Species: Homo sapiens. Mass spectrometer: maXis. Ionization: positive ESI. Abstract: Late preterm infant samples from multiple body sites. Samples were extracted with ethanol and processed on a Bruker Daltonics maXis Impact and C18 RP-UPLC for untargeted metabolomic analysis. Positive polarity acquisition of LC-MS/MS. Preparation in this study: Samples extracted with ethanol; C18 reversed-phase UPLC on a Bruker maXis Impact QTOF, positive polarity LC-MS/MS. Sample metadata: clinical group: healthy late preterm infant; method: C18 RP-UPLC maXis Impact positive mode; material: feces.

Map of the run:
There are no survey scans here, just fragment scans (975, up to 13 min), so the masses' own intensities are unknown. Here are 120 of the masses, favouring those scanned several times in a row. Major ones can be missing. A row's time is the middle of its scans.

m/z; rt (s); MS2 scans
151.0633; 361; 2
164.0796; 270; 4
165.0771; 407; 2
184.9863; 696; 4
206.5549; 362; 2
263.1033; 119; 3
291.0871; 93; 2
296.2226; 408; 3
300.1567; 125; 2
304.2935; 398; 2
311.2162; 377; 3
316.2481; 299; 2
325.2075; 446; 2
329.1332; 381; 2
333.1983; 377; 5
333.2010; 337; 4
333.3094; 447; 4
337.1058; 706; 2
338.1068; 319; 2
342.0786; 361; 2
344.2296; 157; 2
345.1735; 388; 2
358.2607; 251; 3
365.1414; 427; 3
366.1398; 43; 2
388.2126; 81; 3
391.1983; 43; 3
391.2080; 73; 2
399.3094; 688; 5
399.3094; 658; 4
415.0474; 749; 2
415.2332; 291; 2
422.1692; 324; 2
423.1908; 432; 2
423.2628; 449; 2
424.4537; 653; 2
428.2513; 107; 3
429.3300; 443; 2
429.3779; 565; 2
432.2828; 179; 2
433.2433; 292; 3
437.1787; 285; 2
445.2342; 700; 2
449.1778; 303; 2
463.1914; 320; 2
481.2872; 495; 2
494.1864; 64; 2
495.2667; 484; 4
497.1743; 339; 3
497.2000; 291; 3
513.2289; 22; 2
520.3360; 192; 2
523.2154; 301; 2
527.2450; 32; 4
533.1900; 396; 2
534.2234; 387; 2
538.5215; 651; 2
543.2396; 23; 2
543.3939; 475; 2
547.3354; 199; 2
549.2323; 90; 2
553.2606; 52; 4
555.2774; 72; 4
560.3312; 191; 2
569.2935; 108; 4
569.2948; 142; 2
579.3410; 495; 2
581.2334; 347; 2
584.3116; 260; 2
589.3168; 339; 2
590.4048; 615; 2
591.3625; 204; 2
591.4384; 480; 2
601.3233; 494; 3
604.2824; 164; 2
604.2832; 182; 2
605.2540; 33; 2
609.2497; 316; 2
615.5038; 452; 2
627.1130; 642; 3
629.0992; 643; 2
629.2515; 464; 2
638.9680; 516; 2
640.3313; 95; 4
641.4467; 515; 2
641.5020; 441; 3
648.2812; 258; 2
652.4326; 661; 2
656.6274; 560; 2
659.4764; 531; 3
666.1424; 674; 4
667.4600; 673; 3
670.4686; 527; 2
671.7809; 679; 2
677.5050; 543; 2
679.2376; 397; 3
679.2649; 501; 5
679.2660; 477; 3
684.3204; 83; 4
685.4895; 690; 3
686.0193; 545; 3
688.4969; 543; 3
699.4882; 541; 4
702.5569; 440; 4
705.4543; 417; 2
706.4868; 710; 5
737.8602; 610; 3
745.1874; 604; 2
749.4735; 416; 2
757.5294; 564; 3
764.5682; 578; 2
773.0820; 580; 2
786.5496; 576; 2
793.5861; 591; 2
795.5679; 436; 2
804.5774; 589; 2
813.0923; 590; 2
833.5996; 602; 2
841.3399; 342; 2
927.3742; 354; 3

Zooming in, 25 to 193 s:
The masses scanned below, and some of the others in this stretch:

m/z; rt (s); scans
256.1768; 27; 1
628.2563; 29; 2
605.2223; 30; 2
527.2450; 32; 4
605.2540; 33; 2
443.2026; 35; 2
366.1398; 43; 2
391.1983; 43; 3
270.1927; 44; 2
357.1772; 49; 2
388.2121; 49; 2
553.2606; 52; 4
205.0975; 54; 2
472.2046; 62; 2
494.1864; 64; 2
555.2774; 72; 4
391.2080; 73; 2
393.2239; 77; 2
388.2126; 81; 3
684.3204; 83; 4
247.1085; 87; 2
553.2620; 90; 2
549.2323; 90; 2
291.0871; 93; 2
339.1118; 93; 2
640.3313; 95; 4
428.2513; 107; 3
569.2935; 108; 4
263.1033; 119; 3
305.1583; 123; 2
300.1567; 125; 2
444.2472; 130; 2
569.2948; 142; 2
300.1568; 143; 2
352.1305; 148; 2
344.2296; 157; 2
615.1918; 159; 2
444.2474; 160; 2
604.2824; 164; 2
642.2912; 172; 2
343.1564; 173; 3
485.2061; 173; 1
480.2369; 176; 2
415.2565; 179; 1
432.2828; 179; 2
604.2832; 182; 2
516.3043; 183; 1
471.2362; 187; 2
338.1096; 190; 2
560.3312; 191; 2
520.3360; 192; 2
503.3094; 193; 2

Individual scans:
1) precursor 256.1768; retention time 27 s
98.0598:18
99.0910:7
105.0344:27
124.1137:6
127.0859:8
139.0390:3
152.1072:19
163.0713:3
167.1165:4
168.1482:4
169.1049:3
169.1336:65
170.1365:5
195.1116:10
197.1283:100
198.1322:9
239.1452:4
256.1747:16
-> Likely formula C11H21N5O2 ([M+H]+, ion C11H22N5O2+). Estimated probability 0.96. Likely class: Carboxylic acids and derivatives.
Fragment ions: 98.0598: C5H8NO+; 99.0910: C5H11N2+; 105.0344: C7H5O+; 124.1137: C8H14N+; 152.1072: C9H14NO+; 169.1336: C9H17N2O+ (C2H5N3O lost)
Possible structures for C11H21N5O2 [M+H]+ (probability): CC(C)C1NC(=O)C(CCCNC(=N)N)NC1=O (in silico): 0.17; something else: 0.83

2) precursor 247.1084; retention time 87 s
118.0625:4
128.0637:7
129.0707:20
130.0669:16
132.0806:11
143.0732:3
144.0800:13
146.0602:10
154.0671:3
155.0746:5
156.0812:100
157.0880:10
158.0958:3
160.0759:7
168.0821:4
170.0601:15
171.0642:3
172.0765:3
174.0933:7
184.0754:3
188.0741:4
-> Likely formula C13H14N2O3 ([M+H]+, ion C13H15N2O3+). Estimated probability 0.99.
Fragment ions: 129.0707: C10H9+; 130.0669: C9H8N+; 132.0806: C9H10N+; 144.0800: C10H10N+; 146.0602: C9H8NO+; 156.0812: C11H10N+ (C2H5NO3 lost); 160.0759: C10H10NO+ (C3H5NO2 lost); 168.0821: C12H10N+ (CH5NO3 lost); 170.0601: C11H8NO+ (C2H7NO2 lost); 174.0933: C11H12NO+ (C2H3NO2 lost)
Possible structures for C13H14N2O3 [M+H]+ (probability): O=C(O)C1Cc2c([nH]c3ccccc23)C(CO)N1: 0.38; 3-(2-acetyl-1H-indol-3-yl)-2-aminopropanoic acid, CC(=O)c1[nH]c2ccccc2c1CC(N)C(=O)O: 0.04; 3-(3-acetylindol-3-yl)-2-aminopropanoic acid, CC(=O)C1(CC(N)C(=O)O)C=Nc2ccccc21: 0.03; something else: 0.55

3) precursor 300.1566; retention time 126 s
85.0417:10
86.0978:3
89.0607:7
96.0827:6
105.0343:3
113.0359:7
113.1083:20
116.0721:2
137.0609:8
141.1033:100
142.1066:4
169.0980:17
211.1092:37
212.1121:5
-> Likely formula C13H21N3O5 ([M+H]+, ion C13H22N3O5+). Estimated probability 0.72. Likely class: Carboxylic acids and derivatives.
Fragment ions: 85.0417: C3H5N2O+; 89.0607: C4H9O2+; 96.0827: C6H10N+; 113.0359: C4H5N2O2+; 113.1083: C6H13N2+; 137.0609: C8H9O2+; 141.1033: C7H13N2O+; 169.0980: C8H13N2O2+; 211.1092: C10H15N2O3+ (C3H7NO2 lost)

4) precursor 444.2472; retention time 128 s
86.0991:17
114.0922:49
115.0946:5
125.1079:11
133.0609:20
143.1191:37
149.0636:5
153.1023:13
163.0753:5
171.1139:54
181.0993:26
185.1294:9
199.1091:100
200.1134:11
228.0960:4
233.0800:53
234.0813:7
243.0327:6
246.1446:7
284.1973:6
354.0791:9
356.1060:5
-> Likely formula C19H33N5O7 ([M+H]+, ion C19H34N5O7+). Estimated probability 0.81.
Fragment ions: 114.0922: C6H12NO+; 125.1079: C7H13N2+; 133.0609: C4H9N2O3+; 143.1191: C7H15N2O+; 153.1023: C8H13N2O+; 163.0753: C10H11O2+; 171.1139: C8H15N2O2+; 181.0993: C9H13N2O2+; 185.1294: C9H17N2O2+; 199.1091: C9H15N2O3+; 246.1446: C10H20N3O4+; 284.1973: C14H26N3O3+

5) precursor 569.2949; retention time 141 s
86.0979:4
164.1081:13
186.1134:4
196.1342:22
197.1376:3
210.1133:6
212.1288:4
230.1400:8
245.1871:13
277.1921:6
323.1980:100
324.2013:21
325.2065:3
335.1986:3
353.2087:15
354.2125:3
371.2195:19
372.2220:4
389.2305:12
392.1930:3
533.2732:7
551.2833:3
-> Neutral losses: C6H12O6 to 389.2305, C12H20O10 to 245.1871. Candidate ion formulas, none certain: C24H45N2O13+ 0.24.

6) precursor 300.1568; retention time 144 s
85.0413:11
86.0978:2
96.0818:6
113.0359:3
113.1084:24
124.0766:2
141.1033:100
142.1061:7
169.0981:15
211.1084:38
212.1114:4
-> Likely formula C13H21N3O5 ([M+H]+, ion C13H22N3O5+). Estimated probability 0.73. Likely class: Carboxylic acids and derivatives.
Fragment ions: 85.0413: C3H5N2O+; 96.0818: C6H10N+; 113.1084: C6H13N2+; 141.1033: C7H13N2O+; 169.0981: C8H13N2O2+; 211.1084: C10H15N2O3+ (C3H7NO2 lost)

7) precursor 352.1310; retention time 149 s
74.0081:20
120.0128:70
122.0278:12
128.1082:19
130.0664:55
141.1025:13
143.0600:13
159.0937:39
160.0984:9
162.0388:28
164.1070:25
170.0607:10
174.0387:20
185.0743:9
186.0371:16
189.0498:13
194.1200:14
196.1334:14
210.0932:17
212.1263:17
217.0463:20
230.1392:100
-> Low-mass fragments fit 130.0664 C9H8N+. Possible markers: 130.0664 (indole methylene).

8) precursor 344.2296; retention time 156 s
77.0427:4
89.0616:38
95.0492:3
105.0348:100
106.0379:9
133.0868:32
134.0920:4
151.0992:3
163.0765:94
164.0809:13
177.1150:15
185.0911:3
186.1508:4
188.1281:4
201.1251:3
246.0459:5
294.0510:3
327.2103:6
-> [M+NH4]+ of C14H30O8, probably heptaethylene glycol, OCCOCCOCCOCCOCCOCCOCCO. Estimated probability 0.87. Likely class: Organooxygen compounds.
Fragment ions: 89.0616: C4H9O2+; 105.0348: C7H5O+; 133.0868: C6H13O3+; 163.0765: C10H11O2+; 188.1281: C9H18NO3+
Possible structures for C14H30O8 [M+NH4]+ (probability): heptaethylene glycol, OCCOCCOCCOCCOCCOCCOCCO: 0.87; something else: 0.13

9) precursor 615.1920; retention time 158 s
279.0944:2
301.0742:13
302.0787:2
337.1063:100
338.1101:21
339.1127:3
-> Unassigned.

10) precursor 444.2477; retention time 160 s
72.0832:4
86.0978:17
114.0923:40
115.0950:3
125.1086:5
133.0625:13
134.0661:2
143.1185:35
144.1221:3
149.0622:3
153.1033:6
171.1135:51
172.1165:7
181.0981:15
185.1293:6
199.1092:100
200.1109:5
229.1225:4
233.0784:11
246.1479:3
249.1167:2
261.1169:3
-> Likely formula C19H33N5O7 ([M+H]+, ion C19H34N5O7+). Estimated probability 0.82.
Fragment ions: 86.0978: C5H12N+; 114.0923: C6H12NO+; 125.1086: C7H13N2+; 133.0625: C4H9N2O3+; 143.1185: C7H15N2O+; 153.1033: C8H13N2O+; 171.1135: C8H15N2O2+; 181.0981: C9H13N2O2+; 185.1293: C9H17N2O2+; 199.1092: C9H15N2O3+; 233.0784: C8H13N2O6+

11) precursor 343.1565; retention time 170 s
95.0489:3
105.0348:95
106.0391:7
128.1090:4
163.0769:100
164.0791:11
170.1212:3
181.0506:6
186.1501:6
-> Tentatively Di(propylene glycol) dibenzoate, CC(COCC(C)OC(=O)c1ccccc1)OC(=O)c1ccccc1 (C20H22O5, [M+H]+). Estimated probability 0.60. Likely class: Benzene and substituted derivatives.
Fragment ions: 105.0348: C7H5O+; 163.0769: C10H11O2+; 181.0506: C9H9O4+
Possible structures for C20H22O5 [M+H]+ (probability): Di(propylene glycol) dibenzoate, CC(COCC(C)OC(=O)c1ccccc1)OC(=O)c1ccccc1: 0.60; 2-(2-benzoyloxypropoxy)propyl benzoate, CC(COC(=O)c1ccccc1)OCC(C)OC(=O)c1ccccc1: 0.11; 3-(3-benzoyloxypropoxy)propyl benzoate, O=C(OCCCOCCCOC(=O)c1ccccc1)c1ccccc1: 0.10; 2-(1-benzoyloxypropan-2-yloxy)propyl benzoate, CC(COC(=O)c1ccccc1)OC(C)COC(=O)c1ccccc1: 0.09; something else: 0.10

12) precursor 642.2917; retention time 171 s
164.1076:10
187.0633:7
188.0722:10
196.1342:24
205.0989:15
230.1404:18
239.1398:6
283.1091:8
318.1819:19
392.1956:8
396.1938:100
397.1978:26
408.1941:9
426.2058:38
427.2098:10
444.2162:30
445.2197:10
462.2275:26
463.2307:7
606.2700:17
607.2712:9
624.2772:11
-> Tentative composition C29H44N3O13+. Estimated probability 0.53.
Fragment ions: 164.1076: C10H14NO+; 188.0722: C11H10NO2+; 196.1342: C11H18NO2+; 205.0989: C11H13N2O2+; 230.1404: C11H20NO4+; 239.1398: C12H19N2O3+; 283.1091: C16H15N2O3+; 318.1819: C17H24N3O3+; 392.1956: C17H30NO9+; 462.2275: C23H32N3O7+; 606.2700: C29H40N3O11+ (2 H2O lost); 624.2772: C29H42N3O12+ (H2O lost)

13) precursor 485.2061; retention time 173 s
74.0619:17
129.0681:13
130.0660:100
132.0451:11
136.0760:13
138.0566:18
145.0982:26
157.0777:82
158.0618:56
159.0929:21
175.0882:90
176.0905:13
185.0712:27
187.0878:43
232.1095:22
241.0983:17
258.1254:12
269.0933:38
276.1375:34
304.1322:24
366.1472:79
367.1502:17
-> Likely formula C24H28N4O7 ([M+H]+, ion C24H29N4O7+). Estimated probability 0.98.
Fragment ions: 74.0619: C3H8NO+; 129.0681: C5H9N2O2+; 130.0660: C9H8N+; 132.0451: C8H6NO+; 136.0760: C8H10NO+; 138.0566: C7H8NO2+; 145.0982: C6H13N2O2+; 157.0777: C10H9N2+; 158.0618: C10H8NO+; 159.0929: C10H11N2+; 175.0882: C10H11N2O+; 185.0712: C11H9N2O+; 187.0878: C11H11N2O+; 232.1095: C12H14N3O2+; 241.0983: C14H13N2O2+; 258.1254: C14H16N3O2+; 269.0933: C15H13N2O3+; 366.1472: C20H20N3O4+

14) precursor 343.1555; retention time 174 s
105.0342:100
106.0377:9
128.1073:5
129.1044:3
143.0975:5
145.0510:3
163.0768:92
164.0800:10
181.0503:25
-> Tentatively Di(propylene glycol) dibenzoate, CC(COCC(C)OC(=O)c1ccccc1)OC(=O)c1ccccc1 (C20H22O5, [M+H]+). Estimated probability 0.60. Likely class: Benzene and substituted derivatives.
Fragment ions: 105.0342: C7H5O+; 163.0768: C10H11O2+; 181.0503: C9H9O4+
Possible structures for C20H22O5 [M+H]+ (probability): Di(propylene glycol) dibenzoate, CC(COCC(C)OC(=O)c1ccccc1)OC(=O)c1ccccc1: 0.60; 2-(2-benzoyloxypropoxy)propyl benzoate, CC(COC(=O)c1ccccc1)OCC(C)OC(=O)c1ccccc1: 0.11; 3-(3-benzoyloxypropoxy)propyl benzoate, O=C(OCCCOCCCOC(=O)c1ccccc1)c1ccccc1: 0.10; 2-(1-benzoyloxypropan-2-yloxy)propyl benzoate, CC(COC(=O)c1ccccc1)OC(C)COC(=O)c1ccccc1: 0.09; something else: 0.10

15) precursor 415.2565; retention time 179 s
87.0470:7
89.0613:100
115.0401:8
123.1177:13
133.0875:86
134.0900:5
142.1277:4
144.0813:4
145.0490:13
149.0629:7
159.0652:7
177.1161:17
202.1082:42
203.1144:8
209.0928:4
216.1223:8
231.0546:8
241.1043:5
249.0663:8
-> [M+H]+ of C18H38O10, probably Nonaethylene glycol, OCCOCCOCCOCCOCCOCCOCCOCCOCCO. Estimated probability 0.83. Likely class: Organooxygen compounds.
Fragment ions: 89.0613: C4H9O2+; 115.0401: C5H7O3+; 123.1177: C9H15+; 133.0875: C6H13O3+; 145.0490: C6H9O4+; 159.0652: C7H11O4+
Possible structures for C18H38O10 [M+H]+ (probability): Nonaethylene glycol, OCCOCCOCCOCCOCCOCCOCCOCCOCCO: 0.83; something else: 0.17

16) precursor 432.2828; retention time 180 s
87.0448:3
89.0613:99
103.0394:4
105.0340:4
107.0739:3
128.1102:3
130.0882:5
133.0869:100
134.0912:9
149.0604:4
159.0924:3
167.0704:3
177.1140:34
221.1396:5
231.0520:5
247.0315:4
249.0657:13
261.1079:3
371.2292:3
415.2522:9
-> Elutes with scan 15, and the two masses fit one molecule, C18H38O10, as [M+H]+ there and [M+NH4]+ here. [M+NH4]+ of C18H38O10, probably Nonaethylene glycol, OCCOCCOCCOCCOCCOCCOCCOCCOCCO. Estimated probability 0.86. Likely class: Organooxygen compounds.
Fragment ions: 89.0613: C4H9O2+; 105.0340: C7H5O+; 133.0869: C6H13O3+; 177.1140: C8H17O4+; 221.1396: C10H21O5+; 415.2522: C18H39O10+ (NH3 lost)
Possible structures for C18H38O10 [M+NH4]+ (probability): Nonaethylene glycol, OCCOCCOCCOCCOCCOCCOCCOCCOCCO: 0.86; something else: 0.14

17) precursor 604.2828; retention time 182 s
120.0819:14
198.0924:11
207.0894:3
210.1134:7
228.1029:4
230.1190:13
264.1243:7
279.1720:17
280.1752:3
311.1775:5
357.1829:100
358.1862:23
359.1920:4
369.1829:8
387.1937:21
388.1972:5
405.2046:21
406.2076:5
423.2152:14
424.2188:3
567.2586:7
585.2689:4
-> Low-mass fragments fit 120.0819 C8H10N+.

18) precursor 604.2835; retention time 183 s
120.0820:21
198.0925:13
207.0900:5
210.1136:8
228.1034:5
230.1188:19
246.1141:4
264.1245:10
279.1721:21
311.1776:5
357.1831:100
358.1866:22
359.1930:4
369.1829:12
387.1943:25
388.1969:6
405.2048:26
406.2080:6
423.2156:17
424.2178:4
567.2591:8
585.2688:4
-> Low-mass fragments fit 120.0820 C8H10N+. Possible markers: 120.0820 (phenylalanine immonium). Candidate ion formulas, none certain: C35H43NO6P+ 0.11.

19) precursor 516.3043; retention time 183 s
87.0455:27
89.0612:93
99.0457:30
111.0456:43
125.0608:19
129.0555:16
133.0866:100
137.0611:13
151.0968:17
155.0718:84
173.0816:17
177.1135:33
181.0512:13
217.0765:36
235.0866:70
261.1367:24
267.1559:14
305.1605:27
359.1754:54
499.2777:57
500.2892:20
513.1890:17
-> Composition C22H46NO12+; not identified further. Estimated probability 0.95.
Fragment ions: 87.0455: C4H7O2+; 89.0612: C4H9O2+; 99.0457: C5H7O2+; 111.0456: C6H7O2+; 125.0608: C7H9O2+; 129.0555: C6H9O3+; 133.0866: C6H13O3+; 137.0611: C8H9O2+; 151.0968: C6H15O4+; 155.0718: C8H11O3+; 173.0816: C8H13O4+; 177.1135: C8H17O4+; 181.0512: C9H9O4+; 499.2777: C22H43O12+ (NH3 lost)

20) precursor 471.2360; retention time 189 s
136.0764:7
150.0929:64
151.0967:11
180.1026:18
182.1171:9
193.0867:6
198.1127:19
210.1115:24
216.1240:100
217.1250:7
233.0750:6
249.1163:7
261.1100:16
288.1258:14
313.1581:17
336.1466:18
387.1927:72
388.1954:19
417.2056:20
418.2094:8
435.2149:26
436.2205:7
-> Neutral losses: 2 H2O to 435.2149, 3 H2O to 417.2056. Candidate ion formulas, none certain: C22H35N2O9+ 0.12.

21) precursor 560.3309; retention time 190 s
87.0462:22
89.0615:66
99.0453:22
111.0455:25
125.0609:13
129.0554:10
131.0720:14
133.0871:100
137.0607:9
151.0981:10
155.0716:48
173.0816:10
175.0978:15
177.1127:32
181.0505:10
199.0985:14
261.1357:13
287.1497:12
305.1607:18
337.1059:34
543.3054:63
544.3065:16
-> Likely formula C24H46O13 ([M+NH4]+, ion C24H50NO13+). Estimated probability 0.97.
Fragment ions: 89.0615: C4H9O2+; 99.0453: C5H7O2+; 111.0455: C6H7O2+; 125.0609: C7H9O2+; 129.0554: C6H9O3+; 131.0720: C6H11O3+; 133.0871: C6H13O3+; 137.0607: C8H9O2+; 151.0981: C6H15O4+; 155.0716: C8H11O3+; 173.0816: C8H13O4+; 175.0978: C8H15O4+; 177.1127: C8H17O4+; 181.0505: C9H9O4+; 199.0985: C10H15O4+; 261.1357: C12H21O6+; 287.1497: C14H23O6+; 305.1607: C14H25O7+; 543.3054: C24H47O13+ (NH3 lost)

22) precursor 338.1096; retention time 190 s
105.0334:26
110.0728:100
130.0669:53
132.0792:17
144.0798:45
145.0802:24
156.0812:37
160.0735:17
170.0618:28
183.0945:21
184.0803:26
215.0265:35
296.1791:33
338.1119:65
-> Tentative composition C18H18NaO5+. What was isolated is the M+1 isotope of that ion.

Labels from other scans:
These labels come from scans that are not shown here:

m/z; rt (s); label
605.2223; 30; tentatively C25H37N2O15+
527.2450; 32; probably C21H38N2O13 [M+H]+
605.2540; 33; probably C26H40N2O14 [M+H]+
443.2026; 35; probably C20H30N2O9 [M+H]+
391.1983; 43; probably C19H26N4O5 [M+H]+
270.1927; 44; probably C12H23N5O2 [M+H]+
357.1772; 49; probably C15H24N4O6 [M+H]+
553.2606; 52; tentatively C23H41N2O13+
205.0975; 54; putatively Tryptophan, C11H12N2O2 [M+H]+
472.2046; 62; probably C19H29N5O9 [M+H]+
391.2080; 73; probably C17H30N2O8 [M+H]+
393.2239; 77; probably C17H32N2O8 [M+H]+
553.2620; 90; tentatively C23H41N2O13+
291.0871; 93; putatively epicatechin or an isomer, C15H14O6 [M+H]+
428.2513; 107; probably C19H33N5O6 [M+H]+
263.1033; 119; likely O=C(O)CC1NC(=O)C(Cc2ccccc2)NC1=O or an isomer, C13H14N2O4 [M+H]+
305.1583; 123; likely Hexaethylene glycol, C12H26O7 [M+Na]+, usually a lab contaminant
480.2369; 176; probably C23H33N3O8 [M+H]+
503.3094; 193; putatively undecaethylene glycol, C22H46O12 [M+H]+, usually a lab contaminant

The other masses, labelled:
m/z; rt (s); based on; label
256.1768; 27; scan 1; probably C11H21N5O2 [M+H]+
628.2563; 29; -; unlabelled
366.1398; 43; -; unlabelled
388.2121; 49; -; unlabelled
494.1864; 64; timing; probably [M+Na]+ of the molecule that gives 472.2046 (C19H29N5O9)
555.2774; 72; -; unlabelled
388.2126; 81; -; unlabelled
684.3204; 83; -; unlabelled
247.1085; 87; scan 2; probably C13H14N2O3 [M+H]+
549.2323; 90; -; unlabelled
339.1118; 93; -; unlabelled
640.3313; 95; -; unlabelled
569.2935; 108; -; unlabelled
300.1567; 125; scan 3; probably C13H21N3O5 [M+H]+
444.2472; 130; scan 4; probably C19H33N5O7 [M+H]+
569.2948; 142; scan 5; unlabelled
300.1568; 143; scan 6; probably C13H21N3O5 [M+H]+
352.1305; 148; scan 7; unlabelled
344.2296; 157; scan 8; likely heptaethylene glycol, C14H30O8 [M+NH4]+, usually a lab contaminant
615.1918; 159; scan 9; unlabelled
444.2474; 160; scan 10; probably C19H33N5O7 [M+H]+
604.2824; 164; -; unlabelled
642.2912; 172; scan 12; tentatively C29H44N3O13+
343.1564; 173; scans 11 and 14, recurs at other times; tentatively Di(propylene glycol) dibenzoate, C20H22O5 [M+H]+, usually a lab contaminant (perhaps background, or a peak's tail)
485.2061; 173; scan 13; probably C24H28N4O7 [M+H]+
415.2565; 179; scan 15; likely Nonaethylene glycol, C18H38O10 [M+H]+, usually a lab contaminant
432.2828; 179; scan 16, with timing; probably [M+NH4]+ of the molecule that gives 415.2565 (likely Nonaethylene glycol), usually a lab contaminant
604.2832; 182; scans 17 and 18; unlabelled
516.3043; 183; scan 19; C22H46NO12+
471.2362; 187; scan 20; unlabelled
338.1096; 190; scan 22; perhaps an isotope peak of C18H18NaO5+
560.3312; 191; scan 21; probably C24H46O13 [M+NH4]+
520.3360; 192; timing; probably [M+NH4]+ of the molecule that gives 503.3094 (putatively undecaethylene glycol), usually a lab contaminant

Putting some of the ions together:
- At 62 s, 2 masses probably come from one molecule, C19H29N5O9: 472.2046 [M+H]+ and 494.1864 [M+Na]+.
- At 179 s, 2 masses probably come from one molecule, likely Nonaethylene glycol (C18H38O10), usually a lab contaminant: 415.2565 [M+H]+ and 432.2828 [M+NH4]+.
- At 193 s, 2 masses probably come from one molecule, putatively undecaethylene glycol (C22H46O12), usually a lab contaminant: 503.3094 [M+H]+ and 520.3360 [M+NH4]+.